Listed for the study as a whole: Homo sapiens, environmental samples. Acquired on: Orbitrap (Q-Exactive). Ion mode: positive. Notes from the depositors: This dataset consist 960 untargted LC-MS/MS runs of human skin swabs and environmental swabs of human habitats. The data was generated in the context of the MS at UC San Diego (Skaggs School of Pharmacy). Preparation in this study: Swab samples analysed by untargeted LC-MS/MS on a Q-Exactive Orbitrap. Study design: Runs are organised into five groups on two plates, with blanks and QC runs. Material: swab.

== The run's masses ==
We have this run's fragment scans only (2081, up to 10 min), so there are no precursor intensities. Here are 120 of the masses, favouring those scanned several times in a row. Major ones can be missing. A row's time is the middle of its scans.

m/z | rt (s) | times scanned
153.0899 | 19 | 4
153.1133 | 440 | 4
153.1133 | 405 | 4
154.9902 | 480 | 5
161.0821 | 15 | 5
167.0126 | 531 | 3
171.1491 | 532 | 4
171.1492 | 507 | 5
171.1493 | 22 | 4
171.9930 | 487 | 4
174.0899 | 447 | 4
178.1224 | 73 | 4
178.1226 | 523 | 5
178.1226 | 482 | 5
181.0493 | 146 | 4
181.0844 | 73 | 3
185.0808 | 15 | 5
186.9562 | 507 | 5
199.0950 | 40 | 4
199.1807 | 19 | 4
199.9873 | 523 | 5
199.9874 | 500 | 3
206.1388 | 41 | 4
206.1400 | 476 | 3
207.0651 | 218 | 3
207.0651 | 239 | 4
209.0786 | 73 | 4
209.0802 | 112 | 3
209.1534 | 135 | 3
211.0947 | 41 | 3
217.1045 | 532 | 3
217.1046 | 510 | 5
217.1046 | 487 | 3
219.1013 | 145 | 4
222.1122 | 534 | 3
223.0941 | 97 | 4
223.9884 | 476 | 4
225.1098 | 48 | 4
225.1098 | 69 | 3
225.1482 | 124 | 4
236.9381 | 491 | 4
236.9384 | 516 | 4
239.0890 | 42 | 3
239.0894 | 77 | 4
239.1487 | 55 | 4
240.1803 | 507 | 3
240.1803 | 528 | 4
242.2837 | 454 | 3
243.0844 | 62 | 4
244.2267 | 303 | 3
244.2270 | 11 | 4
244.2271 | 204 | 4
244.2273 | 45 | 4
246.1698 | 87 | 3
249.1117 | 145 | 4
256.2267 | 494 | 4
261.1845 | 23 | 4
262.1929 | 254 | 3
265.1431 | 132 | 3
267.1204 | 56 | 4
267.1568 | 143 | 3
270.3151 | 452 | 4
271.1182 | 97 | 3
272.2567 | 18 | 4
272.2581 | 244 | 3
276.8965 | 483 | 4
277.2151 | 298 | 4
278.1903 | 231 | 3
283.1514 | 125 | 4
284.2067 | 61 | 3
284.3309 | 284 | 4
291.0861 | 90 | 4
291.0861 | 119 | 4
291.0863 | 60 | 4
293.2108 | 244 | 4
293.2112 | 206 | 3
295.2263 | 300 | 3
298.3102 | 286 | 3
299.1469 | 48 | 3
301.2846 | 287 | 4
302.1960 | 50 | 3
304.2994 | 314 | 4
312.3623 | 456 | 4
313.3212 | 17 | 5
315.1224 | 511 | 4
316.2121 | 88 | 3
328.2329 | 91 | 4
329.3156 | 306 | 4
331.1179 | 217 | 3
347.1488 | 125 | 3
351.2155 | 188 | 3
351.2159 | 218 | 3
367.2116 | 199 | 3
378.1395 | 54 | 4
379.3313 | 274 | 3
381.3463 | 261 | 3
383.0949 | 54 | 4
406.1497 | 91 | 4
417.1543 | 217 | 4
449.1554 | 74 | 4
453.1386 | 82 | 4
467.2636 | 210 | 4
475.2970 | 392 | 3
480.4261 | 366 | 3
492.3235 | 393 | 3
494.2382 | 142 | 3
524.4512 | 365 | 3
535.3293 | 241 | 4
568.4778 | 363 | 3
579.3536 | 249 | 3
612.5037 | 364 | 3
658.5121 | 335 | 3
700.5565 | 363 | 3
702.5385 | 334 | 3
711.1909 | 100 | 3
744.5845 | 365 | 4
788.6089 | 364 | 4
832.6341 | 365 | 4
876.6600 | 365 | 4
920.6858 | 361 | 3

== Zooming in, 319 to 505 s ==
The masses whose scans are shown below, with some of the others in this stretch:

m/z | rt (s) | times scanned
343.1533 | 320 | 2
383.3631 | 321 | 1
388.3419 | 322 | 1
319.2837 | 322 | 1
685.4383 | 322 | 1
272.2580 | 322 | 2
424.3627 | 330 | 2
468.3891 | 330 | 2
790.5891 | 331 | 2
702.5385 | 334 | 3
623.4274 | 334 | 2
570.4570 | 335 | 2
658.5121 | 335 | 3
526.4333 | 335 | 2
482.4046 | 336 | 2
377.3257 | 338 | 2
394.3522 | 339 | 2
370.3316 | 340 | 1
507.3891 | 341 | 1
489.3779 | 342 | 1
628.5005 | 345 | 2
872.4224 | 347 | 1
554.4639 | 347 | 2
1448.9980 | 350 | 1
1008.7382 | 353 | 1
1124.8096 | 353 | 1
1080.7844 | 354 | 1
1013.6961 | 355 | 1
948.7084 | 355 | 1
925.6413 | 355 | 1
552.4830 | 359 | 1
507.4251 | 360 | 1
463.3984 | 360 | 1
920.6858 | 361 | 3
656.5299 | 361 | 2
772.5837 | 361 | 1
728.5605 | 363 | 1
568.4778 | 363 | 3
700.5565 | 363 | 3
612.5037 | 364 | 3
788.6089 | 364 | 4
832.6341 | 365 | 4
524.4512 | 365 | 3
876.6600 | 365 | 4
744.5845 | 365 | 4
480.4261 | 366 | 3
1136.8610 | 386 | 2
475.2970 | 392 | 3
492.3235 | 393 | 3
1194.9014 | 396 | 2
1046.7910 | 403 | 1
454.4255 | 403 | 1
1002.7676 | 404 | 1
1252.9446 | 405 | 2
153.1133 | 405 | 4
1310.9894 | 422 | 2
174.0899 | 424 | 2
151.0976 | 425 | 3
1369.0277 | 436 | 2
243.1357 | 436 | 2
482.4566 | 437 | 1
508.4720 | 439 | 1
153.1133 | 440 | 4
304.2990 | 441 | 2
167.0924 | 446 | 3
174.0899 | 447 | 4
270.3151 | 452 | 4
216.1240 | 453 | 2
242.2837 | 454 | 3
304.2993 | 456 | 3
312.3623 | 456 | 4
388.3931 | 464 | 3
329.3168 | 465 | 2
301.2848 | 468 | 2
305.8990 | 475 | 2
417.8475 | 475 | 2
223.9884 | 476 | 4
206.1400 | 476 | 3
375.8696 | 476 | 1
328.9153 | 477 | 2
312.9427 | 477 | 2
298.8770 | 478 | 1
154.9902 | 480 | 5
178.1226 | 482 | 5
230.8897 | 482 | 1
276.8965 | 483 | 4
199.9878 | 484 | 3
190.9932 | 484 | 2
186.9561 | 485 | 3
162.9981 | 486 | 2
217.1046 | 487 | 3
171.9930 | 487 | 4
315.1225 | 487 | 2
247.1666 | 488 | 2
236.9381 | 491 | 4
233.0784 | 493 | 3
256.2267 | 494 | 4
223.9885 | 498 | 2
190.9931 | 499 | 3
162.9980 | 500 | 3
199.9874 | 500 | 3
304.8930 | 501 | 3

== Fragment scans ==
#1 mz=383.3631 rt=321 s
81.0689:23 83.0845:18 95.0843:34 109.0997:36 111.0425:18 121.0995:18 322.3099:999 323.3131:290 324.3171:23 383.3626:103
Likely formula C23H46N2O2 ([M+H]+, ion C23H47N2O2+). This scan alone may not settle the call. (p = 0.91).
Ranked candidates for C23H46N2O2 [M+H]+: CCCCCCCCC=CCCCCCCCC(=O)NCCC[N+](C)(C)[O-] 0.31; not listed 0.69
Peak assignments: 383.3626 precursor; 322.3099 C21H40NO+

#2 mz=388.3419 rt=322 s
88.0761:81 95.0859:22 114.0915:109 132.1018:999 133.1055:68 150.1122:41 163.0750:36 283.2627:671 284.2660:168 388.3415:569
The ion is C22H46NO4+. (p = 1.00). Likely class: Fatty Acyls.
Peak assignments: 388.3415 precursor; 283.2627 C18H35O2+; 150.1122 C6H16NO3+; 132.1018 C6H14NO2+; 114.0915 C6H12NO+; 88.0761 C4H10NO+

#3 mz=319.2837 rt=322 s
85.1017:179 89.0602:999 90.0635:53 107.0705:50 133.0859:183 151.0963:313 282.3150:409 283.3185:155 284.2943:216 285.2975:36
Likely formula C18H38O4 ([M+H]+, ion C18H39O4+). (p = 0.99).
Ranked candidates for C18H38O4 [M+H]+: Triethylene Glycol Monododecyl Ether, CCCCCCCCCCCCOCCOCCOCCO 0.22; not listed 0.78
Peak assignments: 151.0963 C6H15O4+; 107.0705 C4H11O3+; 85.1017 C6H13+

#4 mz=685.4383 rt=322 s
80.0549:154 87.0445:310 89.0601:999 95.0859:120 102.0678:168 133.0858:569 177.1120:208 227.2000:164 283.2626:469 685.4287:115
Fragments with one fitting formula: 133.0858 C6H13O3+, 95.0859 C7H11+, 89.0601 C4H9O2+, 87.0445 C4H7O2+. Formula candidates: C34H61N4O10+ 0.10. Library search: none.

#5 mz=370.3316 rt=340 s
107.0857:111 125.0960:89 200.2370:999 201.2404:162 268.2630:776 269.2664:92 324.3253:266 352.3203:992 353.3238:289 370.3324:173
Likely formula C22H43NO3 ([M+H]+, ion C22H44NO3+). (p = 0.96). Likely class: Fatty Acyls.
Peak assignments: 370.3324 precursor; 352.3203 C22H42NO2+; 324.3253 C21H42NO+; 268.2630 C17H34NO+; 200.2370 C13H30N+; 125.0960 C8H13O+; 107.0857 C8H11+

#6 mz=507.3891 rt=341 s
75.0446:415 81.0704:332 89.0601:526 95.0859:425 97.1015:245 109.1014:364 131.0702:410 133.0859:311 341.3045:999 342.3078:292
[M+H]+ of C27H54O8; a weak lead is CCCCCCCCCCCCCCCCCC(=O)OCC(O)COCC(O)COCC(O)CO or something close to it. (p = 0.51).
Ranked candidates for C27H54O8 [M+H]+: CCCCCCCCCCCCCCCCCC(=O)OCC(O)COCC(O)COCC(O)CO 0.27; CC(C)CCCCCCCCCCCCCCC(=O)OCC(O)COCC(O)COCC(O)CO 0.13; 1,3-bis(2,3-dihydroxypropoxy)propan-2-yl octadecanoate, CCCCCCCCCCCCCCCCCC(=O)OC(COCC(O)CO)COCC(O)CO 0.05; not listed 0.55
Peak assignments: 341.3045 C21H41O3+; 131.0702 C6H11O3+; 109.1014 C8H13+; 97.1015 C7H13+; 95.0859 C7H11+; 81.0704 C6H9+; 75.0446 C3H7O2+

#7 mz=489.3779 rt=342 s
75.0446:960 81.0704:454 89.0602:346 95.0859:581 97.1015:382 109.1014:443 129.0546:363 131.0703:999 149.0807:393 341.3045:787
Appears at about the same time as scan 6, and together they fit one molecule, C27H54O8, as [M+H]+ there and [M+H-H2O]+ here. That would make the ion C27H53O7+.
Peak assignments: 341.3045 C21H41O3+; 149.0807 C6H13O4+; 131.0703 C6H11O3+; 129.0546 C6H9O3+; 109.1014 C8H13+; 97.1015 C7H13+; 95.0859 C7H11+; 81.0704 C6H9+; 75.0446 C3H7O2+

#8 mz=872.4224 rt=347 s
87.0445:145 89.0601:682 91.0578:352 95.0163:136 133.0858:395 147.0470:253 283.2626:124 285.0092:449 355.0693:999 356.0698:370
Reads as siloxane background ion. (p = 0.95)

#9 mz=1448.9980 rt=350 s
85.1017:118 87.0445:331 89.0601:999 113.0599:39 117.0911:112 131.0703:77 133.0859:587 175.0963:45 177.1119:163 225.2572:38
Fragments with one fitting formula: 133.0859 C6H13O3+, 131.0703 C6H11O3+, 117.0911 C6H13O2+, 89.0601 C4H9O2+, 87.0445 C4H7O2+, 85.1017 C6H13+. No confident formula. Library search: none.

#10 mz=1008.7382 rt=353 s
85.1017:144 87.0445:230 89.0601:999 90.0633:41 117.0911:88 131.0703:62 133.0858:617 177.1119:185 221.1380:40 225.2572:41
[M+NH4]+ of C50H102O18; a weak lead is CCCCCCCCCCCCCCCCOCCOCCOCCOCCOCCOCCOCCOCCOCCOCCOCCOCCOCCOCCOCCOCCOCCO or something close to it. (p = 0.56).
Peak assignments: 225.2572 C16H33+; 177.1119 C8H17O4+; 133.0858 C6H13O3+; 131.0703 C6H11O3+; 117.0911 C6H13O2+; 89.0601 C4H9O2+; 87.0445 C4H7O2+; 85.1017 C6H13+

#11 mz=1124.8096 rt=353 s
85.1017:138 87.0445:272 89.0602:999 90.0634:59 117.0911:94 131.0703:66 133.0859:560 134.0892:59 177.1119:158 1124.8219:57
Fragments with one fitting formula: 133.0859 C6H13O3+, 131.0703 C6H11O3+, 117.0911 C6H13O2+, 89.0602 C4H9O2+, 87.0445 C4H7O2+, 85.1017 C6H13+. No confident formula. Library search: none.

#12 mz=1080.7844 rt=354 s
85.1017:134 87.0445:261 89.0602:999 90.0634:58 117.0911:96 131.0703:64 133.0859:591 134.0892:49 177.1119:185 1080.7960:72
Fragments with one fitting formula: 133.0859 C6H13O3+, 131.0703 C6H11O3+, 117.0911 C6H13O2+, 89.0602 C4H9O2+, 87.0445 C4H7O2+, 85.1017 C6H13+. No confident formula. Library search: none.

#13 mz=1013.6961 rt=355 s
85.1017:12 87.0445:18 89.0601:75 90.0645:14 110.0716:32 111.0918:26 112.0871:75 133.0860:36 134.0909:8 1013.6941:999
Elutes with scan 10, and together they fit one molecule, C50H102O18, as [M+NH4]+ there and [M+Na]+ here. That would make the ion C50H102NaO18+.

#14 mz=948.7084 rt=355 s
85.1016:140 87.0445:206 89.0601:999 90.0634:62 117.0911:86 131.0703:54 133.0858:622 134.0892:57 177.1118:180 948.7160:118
Fragments with one fitting formula: 133.0858 C6H13O3+, 131.0703 C6H11O3+, 117.0911 C6H13O2+, 89.0601 C4H9O2+, 87.0445 C4H7O2+, 85.1016 C6H13+. No confident formula. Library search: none.

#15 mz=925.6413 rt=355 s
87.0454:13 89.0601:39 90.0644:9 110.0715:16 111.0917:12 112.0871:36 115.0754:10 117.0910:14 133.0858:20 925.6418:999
The ion is C46H94NaO16+. This ion alone may not settle the call.

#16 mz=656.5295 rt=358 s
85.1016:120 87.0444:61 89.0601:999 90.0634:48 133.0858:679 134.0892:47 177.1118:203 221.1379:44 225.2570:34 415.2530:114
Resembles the [M+NH4]+ spectrum of Polidocanol (CCCCCCCCCCCCOCCOCCOCCOCCOCCOCCOCCOCCOCCO, m/z 600.4681); the precursor differs by +C4H8. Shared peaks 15, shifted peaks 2. So [M+NH4]+ of C34H70O10. Treat the relationship as a lead only.
Peak assignments: 415.2530 C18H39O10+; 225.2570 C16H33+; 87.0444 C4H7O2+; 85.1016 C6H13+

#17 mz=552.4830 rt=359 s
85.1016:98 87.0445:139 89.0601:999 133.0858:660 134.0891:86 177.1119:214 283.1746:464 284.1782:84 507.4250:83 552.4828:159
[M+NH4]+ of C30H62O7; a weak lead is CCCCCCCCCCCCCCCCCCOCCOCCOCCOCCOCCOCCO or something close to it. (p = 0.69). Likely class: Organooxygen compounds.
Peak assignments: 552.4828 precursor; 507.4250 C28H59O7+; 283.1746 C12H27O7+; 87.0445 C4H7O2+; 85.1016 C6H13+

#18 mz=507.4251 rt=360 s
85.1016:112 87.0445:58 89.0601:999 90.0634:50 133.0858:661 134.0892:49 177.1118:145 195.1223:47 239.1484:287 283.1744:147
Likely formula C28H58O7 ([M+H]+, ion C28H59O7+). (p = 0.97).
Ranked candidates for C28H58O7 [M+H]+: CCCCCCCCCCCCCCCCOCCOCCOCCOCCOCCOCCO 0.44; not listed 0.56
Peak assignments: 283.1744 C12H27O7+; 239.1484 C10H23O6+; 195.1223 C8H19O5+; 87.0445 C4H7O2+; 85.1016 C6H13+

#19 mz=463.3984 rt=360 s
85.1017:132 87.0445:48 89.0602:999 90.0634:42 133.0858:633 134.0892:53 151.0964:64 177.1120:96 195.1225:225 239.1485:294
The ion is C26H55O6+. (p = 1.00).
Peak assignments: 239.1485 C10H23O6+; 195.1225 C8H19O5+; 151.0964 C6H15O4+; 87.0445 C4H7O2+; 85.1017 C6H13+

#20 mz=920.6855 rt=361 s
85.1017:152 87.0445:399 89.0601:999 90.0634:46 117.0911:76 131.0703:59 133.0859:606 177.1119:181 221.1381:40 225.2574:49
[M+NH4]+ of C46H94O16; a weak lead is CCCCCCCCCCCCCCCCOCCOCCOCCOCCOCCOCCOCCOCCOCCOCCOCCOCCOCCOCCOCCO or something close to it. (p = 0.51).
Ranked candidates for C46H94O16 [M+NH4]+: CCCCCCCCCCCCCCCCOCCOCCOCCOCCOCCOCCOCCOCCOCCOCCOCCOCCOCCOCCOCCO 0.37; not listed 0.63
Peak assignments: 225.2574 C16H33+; 221.1381 C10H21O5+; 177.1119 C8H17O4+; 133.0859 C6H13O3+; 131.0703 C6H11O3+; 117.0911 C6H13O2+; 89.0601 C4H9O2+; 87.0445 C4H7O2+; 85.1017 C6H13+

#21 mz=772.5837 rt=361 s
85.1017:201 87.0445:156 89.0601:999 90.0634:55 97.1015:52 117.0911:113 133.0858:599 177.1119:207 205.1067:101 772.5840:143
Best ion formula, uncertain: C43H83NO8P+. This spectrum alone may not be enough to confirm it. (p = 0.58).
Ranked candidates for C43H83NO8P [M]+: CCCCCC=CCC=CCCCCCCCC(=O)OC(COC(=O)CCCCCCCCCCCCCCC)COP(=O)(OC)OCC[N+](C)(C)C (in silico) 0.09; not listed 0.91
Peak assignments: 772.5840 precursor; 205.1067 C9H17O5+; 117.0911 C6H13O2+; 97.1015 C7H13+; 87.0445 C4H7O2+; 85.1017 C6H13+

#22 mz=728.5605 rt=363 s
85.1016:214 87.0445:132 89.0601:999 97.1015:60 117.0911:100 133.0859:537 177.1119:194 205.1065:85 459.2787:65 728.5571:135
Fragments with one fitting formula: 133.0859 C6H13O3+, 117.0911 C6H13O2+, 97.1015 C7H13+, 89.0601 C4H9O2+, 87.0445 C4H7O2+, 85.1016 C6H13+. No confident formula. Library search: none.

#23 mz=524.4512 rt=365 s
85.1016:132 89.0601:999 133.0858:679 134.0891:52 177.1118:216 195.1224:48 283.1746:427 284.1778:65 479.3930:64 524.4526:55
Elutes with scan 18, and the two masses fit one molecule, C28H58O7, as [M+H]+ there and [M+NH4]+ here. [M+NH4]+ of C28H58O7; a weak lead is CCCCCCCCCCCCCCCCOCCOCCOCCOCCOCCOCCO or something close to it. (p = 0.57).
Peak assignments: 524.4526 precursor; 283.1746 C12H27O7+; 195.1224 C8H19O5+; 85.1016 C6H13+

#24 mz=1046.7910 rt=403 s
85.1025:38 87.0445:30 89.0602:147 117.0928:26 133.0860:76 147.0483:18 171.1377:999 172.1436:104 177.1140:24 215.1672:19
Fragments with one fitting formula: 171.1377 C10H19O2+, 133.0860 C6H13O3+, 89.0602 C4H9O2+. No confident formula. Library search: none.

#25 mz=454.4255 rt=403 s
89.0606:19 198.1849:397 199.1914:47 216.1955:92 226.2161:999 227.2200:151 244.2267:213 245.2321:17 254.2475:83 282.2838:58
Likely formula C28H55NO3 ([M+H]+, ion C28H56NO3+). (p = 0.94).
Ranked candidates for C28H55NO3 [M+H]+: CCCCCCCCCCCCCC(=O)OCCNC(=O)CCCCCCCCCCC (in silico) 0.16; N-dodecanoyl-N-(2-hydroxyethyl)tetradecanamide, CCCCCCCCCCCCCC(=O)N(CCO)C(=O)CCCCCCCCCCC 0.04; not listed 0.80
Peak assignments: 254.2475 C16H32NO+; 244.2267 C14H30NO2+; 226.2161 C14H28NO+; 216.1955 C12H26NO2+; 198.1849 C12H24NO+

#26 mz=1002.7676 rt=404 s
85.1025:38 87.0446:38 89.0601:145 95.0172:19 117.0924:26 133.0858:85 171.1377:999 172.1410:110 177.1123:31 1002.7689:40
Fragments with one fitting formula: 171.1377 C10H19O2+, 133.0858 C6H13O3+, 89.0601 C4H9O2+. No confident formula. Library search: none.

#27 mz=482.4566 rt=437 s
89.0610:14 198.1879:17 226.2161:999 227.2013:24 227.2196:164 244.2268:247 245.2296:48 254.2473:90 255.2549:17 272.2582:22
The ion is C30H60NO3+. (p = 1.00).
Peak assignments: 254.2473 C16H32NO+; 244.2268 C14H30NO2+; 226.2161 C14H28NO+

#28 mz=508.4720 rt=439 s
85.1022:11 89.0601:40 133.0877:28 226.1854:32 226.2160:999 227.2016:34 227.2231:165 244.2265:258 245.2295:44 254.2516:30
Likely formula C32H61NO3 ([M+H]+, ion C32H62NO3+). (p = 0.86).
Ranked candidates for C32H61NO3 [M+H]+: CCCCCCCCC=CCCCCCCCC(=O)OCCNC(=O)CCCCCCCCCCC (in silico) 0.11; not listed 0.89
Peak assignments: 244.2265 C14H30NO2+; 226.2160 C14H28NO+

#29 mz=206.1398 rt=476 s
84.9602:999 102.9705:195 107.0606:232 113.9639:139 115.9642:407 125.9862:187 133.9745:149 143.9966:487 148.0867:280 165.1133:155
The ion is C10H16N5+. This scan alone may not settle the call. Much of the strong signal is not assigned to this ion.

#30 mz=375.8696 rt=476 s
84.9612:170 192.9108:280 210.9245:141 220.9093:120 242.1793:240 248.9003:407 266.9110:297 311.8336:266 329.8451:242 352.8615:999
Reads as inorganic or metal-containing ion. (p = 0.80)

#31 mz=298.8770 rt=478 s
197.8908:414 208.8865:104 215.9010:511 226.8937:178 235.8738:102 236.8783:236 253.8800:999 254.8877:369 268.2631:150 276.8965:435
Reads as inorganic or metal-containing ion. (p = 0.80)

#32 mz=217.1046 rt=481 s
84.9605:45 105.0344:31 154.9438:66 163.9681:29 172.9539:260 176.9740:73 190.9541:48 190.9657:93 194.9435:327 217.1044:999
Reads as inorganic or metal-containing ion. (p = 0.80)

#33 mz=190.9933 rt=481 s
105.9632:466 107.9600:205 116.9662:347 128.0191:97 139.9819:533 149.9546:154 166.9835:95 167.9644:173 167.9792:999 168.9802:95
Reads as inorganic or metal-containing ion. (p = 0.80)

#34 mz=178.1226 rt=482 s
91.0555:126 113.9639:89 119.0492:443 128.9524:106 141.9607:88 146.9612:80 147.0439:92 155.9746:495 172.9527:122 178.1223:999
Best ion formula, uncertain: C11H16NO+.

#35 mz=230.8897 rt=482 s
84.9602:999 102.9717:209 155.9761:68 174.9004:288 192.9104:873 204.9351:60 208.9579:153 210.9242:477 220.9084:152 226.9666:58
Reads as inorganic or metal-containing ion. (p = 0.80)

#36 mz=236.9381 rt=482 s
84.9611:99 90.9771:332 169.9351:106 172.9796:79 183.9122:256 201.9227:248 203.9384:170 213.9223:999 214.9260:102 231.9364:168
Reads as inorganic or metal-containing ion. (p = 0.80)

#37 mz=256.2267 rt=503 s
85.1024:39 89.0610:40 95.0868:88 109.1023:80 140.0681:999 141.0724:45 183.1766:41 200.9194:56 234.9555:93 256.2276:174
Best ion formula, uncertain: C15H30NO2+. This spectrum alone may not be enough to confirm it. Much of the strong signal is not assigned to this ion.

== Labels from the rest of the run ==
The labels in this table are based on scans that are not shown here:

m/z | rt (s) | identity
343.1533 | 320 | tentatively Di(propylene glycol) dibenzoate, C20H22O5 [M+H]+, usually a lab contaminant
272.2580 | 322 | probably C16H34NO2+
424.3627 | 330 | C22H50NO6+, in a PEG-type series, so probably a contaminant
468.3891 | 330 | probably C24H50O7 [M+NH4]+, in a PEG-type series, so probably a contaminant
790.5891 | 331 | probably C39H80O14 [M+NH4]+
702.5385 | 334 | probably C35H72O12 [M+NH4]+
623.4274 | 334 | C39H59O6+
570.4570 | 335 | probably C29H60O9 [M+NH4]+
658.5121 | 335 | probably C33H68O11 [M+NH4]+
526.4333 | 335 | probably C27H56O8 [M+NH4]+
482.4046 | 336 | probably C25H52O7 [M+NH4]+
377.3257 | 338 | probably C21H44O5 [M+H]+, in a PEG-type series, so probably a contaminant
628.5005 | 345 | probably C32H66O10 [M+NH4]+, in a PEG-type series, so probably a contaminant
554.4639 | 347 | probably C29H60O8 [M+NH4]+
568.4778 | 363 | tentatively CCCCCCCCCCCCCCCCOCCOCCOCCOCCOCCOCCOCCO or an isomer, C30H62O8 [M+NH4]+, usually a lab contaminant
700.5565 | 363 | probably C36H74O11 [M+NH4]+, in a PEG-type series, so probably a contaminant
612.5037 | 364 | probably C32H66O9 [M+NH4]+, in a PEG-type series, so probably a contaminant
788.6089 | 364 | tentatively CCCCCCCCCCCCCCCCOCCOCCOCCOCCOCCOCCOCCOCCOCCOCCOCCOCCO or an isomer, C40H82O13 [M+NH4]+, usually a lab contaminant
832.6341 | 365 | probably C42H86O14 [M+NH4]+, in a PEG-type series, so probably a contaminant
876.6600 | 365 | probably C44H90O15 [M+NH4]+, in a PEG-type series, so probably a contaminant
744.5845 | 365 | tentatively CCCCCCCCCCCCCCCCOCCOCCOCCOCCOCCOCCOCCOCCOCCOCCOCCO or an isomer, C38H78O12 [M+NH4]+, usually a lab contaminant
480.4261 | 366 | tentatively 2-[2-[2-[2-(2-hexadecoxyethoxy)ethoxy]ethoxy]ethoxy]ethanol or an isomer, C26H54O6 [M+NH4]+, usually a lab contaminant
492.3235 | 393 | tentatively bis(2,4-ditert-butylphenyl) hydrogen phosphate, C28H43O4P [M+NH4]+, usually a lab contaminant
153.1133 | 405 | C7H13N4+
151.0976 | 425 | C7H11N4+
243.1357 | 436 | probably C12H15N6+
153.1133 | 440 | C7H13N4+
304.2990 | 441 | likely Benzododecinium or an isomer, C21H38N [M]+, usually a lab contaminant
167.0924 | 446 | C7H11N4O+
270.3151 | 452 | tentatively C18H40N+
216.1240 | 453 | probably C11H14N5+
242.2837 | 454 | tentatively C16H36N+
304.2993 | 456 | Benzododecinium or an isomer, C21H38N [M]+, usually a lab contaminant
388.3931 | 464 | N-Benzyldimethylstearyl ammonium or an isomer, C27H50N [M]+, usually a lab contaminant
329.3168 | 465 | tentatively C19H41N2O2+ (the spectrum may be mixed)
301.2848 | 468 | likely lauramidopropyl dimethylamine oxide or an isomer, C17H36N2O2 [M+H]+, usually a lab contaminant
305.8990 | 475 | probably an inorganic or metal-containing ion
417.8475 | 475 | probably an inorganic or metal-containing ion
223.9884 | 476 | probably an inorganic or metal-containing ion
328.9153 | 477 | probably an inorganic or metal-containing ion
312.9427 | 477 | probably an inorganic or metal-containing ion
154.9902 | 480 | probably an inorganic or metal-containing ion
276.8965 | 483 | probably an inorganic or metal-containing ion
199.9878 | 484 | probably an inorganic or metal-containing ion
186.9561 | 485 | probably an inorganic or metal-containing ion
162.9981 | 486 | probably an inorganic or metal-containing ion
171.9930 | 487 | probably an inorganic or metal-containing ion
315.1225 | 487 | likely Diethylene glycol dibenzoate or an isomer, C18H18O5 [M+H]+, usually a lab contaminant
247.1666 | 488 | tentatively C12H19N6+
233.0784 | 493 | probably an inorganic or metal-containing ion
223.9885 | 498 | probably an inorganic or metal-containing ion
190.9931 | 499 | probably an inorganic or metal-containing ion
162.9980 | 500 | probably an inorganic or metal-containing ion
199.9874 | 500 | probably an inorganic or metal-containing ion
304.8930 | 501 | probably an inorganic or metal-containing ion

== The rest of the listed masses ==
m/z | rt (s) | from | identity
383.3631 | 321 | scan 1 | probably C23H46N2O2 [M+H]+
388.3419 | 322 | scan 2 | C22H46NO4+
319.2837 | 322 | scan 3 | probably C18H38O4 [M+H]+, in a PEG-type series, so probably a contaminant
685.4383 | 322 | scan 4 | unknown
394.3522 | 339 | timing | probably [M+NH4]+ of the molecule that gives 377.3257 (C21H44O5), in a PEG-type series, so probably a contaminant
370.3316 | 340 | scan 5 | probably C22H43NO3 [M+H]+
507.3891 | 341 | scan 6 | tentatively CCCCCCCCCCCCCCCCCC(=O)OCC(O)COCC(O)COCC(O)CO or an isomer, C27H54O8 [M+H]+, usually a lab contaminant
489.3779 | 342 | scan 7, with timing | probably [M+H-H2O]+ of the molecule that gives 507.3891 (tentatively CCCCCCCCCCCCCCCCCC(=O)OCC(O)COCC(O)COCC(O)CO or an isomer), usually a lab contaminant
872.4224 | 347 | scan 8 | probably a siloxane background ion
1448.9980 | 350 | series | probably a PEG-type polymer or detergent, one of a series with steps of C2H4O
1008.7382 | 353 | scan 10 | tentatively CCCCCCCCCCCCCCCCOCCOCCOCCOCCOCCOCCOCCOCCOCCOCCOCCOCCOCCOCCOCCOCCOCCO or an isomer, C50H102O18 [M+NH4]+, usually a lab contaminant
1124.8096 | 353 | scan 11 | unknown
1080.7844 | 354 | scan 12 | unknown
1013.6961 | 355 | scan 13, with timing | probably [M+Na]+ of the molecule that gives 1008.7382 (C50H102O18), usually a lab contaminant
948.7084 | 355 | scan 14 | unknown
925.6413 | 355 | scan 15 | probably C46H94NaO16+
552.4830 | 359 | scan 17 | tentatively CCCCCCCCCCCCCCCCCCOCCOCCOCCOCCOCCOCCO or an isomer, C30H62O7 [M+NH4]+, usually a lab contaminant
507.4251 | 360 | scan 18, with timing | probably [M+H]+ of the molecule that gives 524.4512 (tentatively CCCCCCCCCCCCCCCCOCCOCCOCCOCCOCCOCCO or an isomer), usually a lab contaminant
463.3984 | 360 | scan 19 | C26H55O6+
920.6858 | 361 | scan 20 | tentatively CCCCCCCCCCCCCCCCOCCOCCOCCOCCOCCOCCOCCOCCOCCOCCOCCOCCOCCOCCOCCO or an isomer, C46H94O16 [M+NH4]+, usually a lab contaminant
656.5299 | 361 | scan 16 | probably C34H70O10 [M+NH4]+, in a PEG-type series, so probably a contaminant
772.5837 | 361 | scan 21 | tentatively C43H83NO8P+
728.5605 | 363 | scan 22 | unknown
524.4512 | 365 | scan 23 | tentatively CCCCCCCCCCCCCCCCOCCOCCOCCOCCOCCOCCO or an isomer, C28H58O7 [M+NH4]+, usually a lab contaminant
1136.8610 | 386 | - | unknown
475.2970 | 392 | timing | probably [M+H]+ of the molecule that gives 492.3235 (C28H43O4P), usually a lab contaminant
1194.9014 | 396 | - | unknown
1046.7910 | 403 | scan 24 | unknown
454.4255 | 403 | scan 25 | probably C28H55NO3 [M+H]+
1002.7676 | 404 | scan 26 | unknown
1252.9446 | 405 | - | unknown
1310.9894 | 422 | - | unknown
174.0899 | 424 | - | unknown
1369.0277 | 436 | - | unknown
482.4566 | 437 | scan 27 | C30H60NO3+
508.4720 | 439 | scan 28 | probably C32H61NO3 [M+H]+
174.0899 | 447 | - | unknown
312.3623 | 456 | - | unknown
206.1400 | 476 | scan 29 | probably C10H16N5+ (the spectrum may be mixed)
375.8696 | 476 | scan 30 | probably an inorganic or metal-containing ion
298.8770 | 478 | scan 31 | probably an inorganic or metal-containing ion
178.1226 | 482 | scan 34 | tentatively C11H16NO+
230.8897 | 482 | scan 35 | probably an inorganic or metal-containing ion
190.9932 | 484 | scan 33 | probably an inorganic or metal-containing ion
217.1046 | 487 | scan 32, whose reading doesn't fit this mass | unknown
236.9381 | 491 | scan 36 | probably an inorganic or metal-containing ion
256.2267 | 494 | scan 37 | tentatively C15H30NO2+ (the spectrum may be mixed)

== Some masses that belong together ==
- At 338 s, 2 masses probably come from one molecule, C21H44O5, in a PEG-type series, so probably a contaminant: 377.3257 [M+H]+ and 394.3522 [M+NH4]+.
- At 341 s, 2 masses probably come from one molecule, tentatively CCCCCCCCCCCCCCCCCC(=O)OCC(O)COCC(O)COCC(O)CO or an isomer (C27H54O8), usually a lab contaminant: 507.3891 [M+H]+ and 489.3779 [M+H-H2O]+.
- At 353 s, 2 masses probably come from one molecule, tentatively CCCCCCCCCCCCCCCCOCCOCCOCCOCCOCCOCCOCCOCCOCCOCCOCCOCCOCCOCCOCCOCCOCCO or an isomer (C50H102O18), usually a lab contaminant: 1008.7382 [M+NH4]+ and 1013.6961 [M+Na]+.
- At 365 s, 2 masses probably come from one molecule, tentatively CCCCCCCCCCCCCCCCOCCOCCOCCOCCOCCOCCO or an isomer (C28H58O7), usually a lab contaminant: 524.4512 [M+NH4]+ and 507.4251 [M+H]+.
- At 393 s, 2 masses probably come from one molecule, tentatively bis(2,4-ditert-butylphenyl) hydrogen phosphate (C28H43O4P), usually a lab contaminant: 492.3235 [M+NH4]+ and 475.2970 [M+H]+.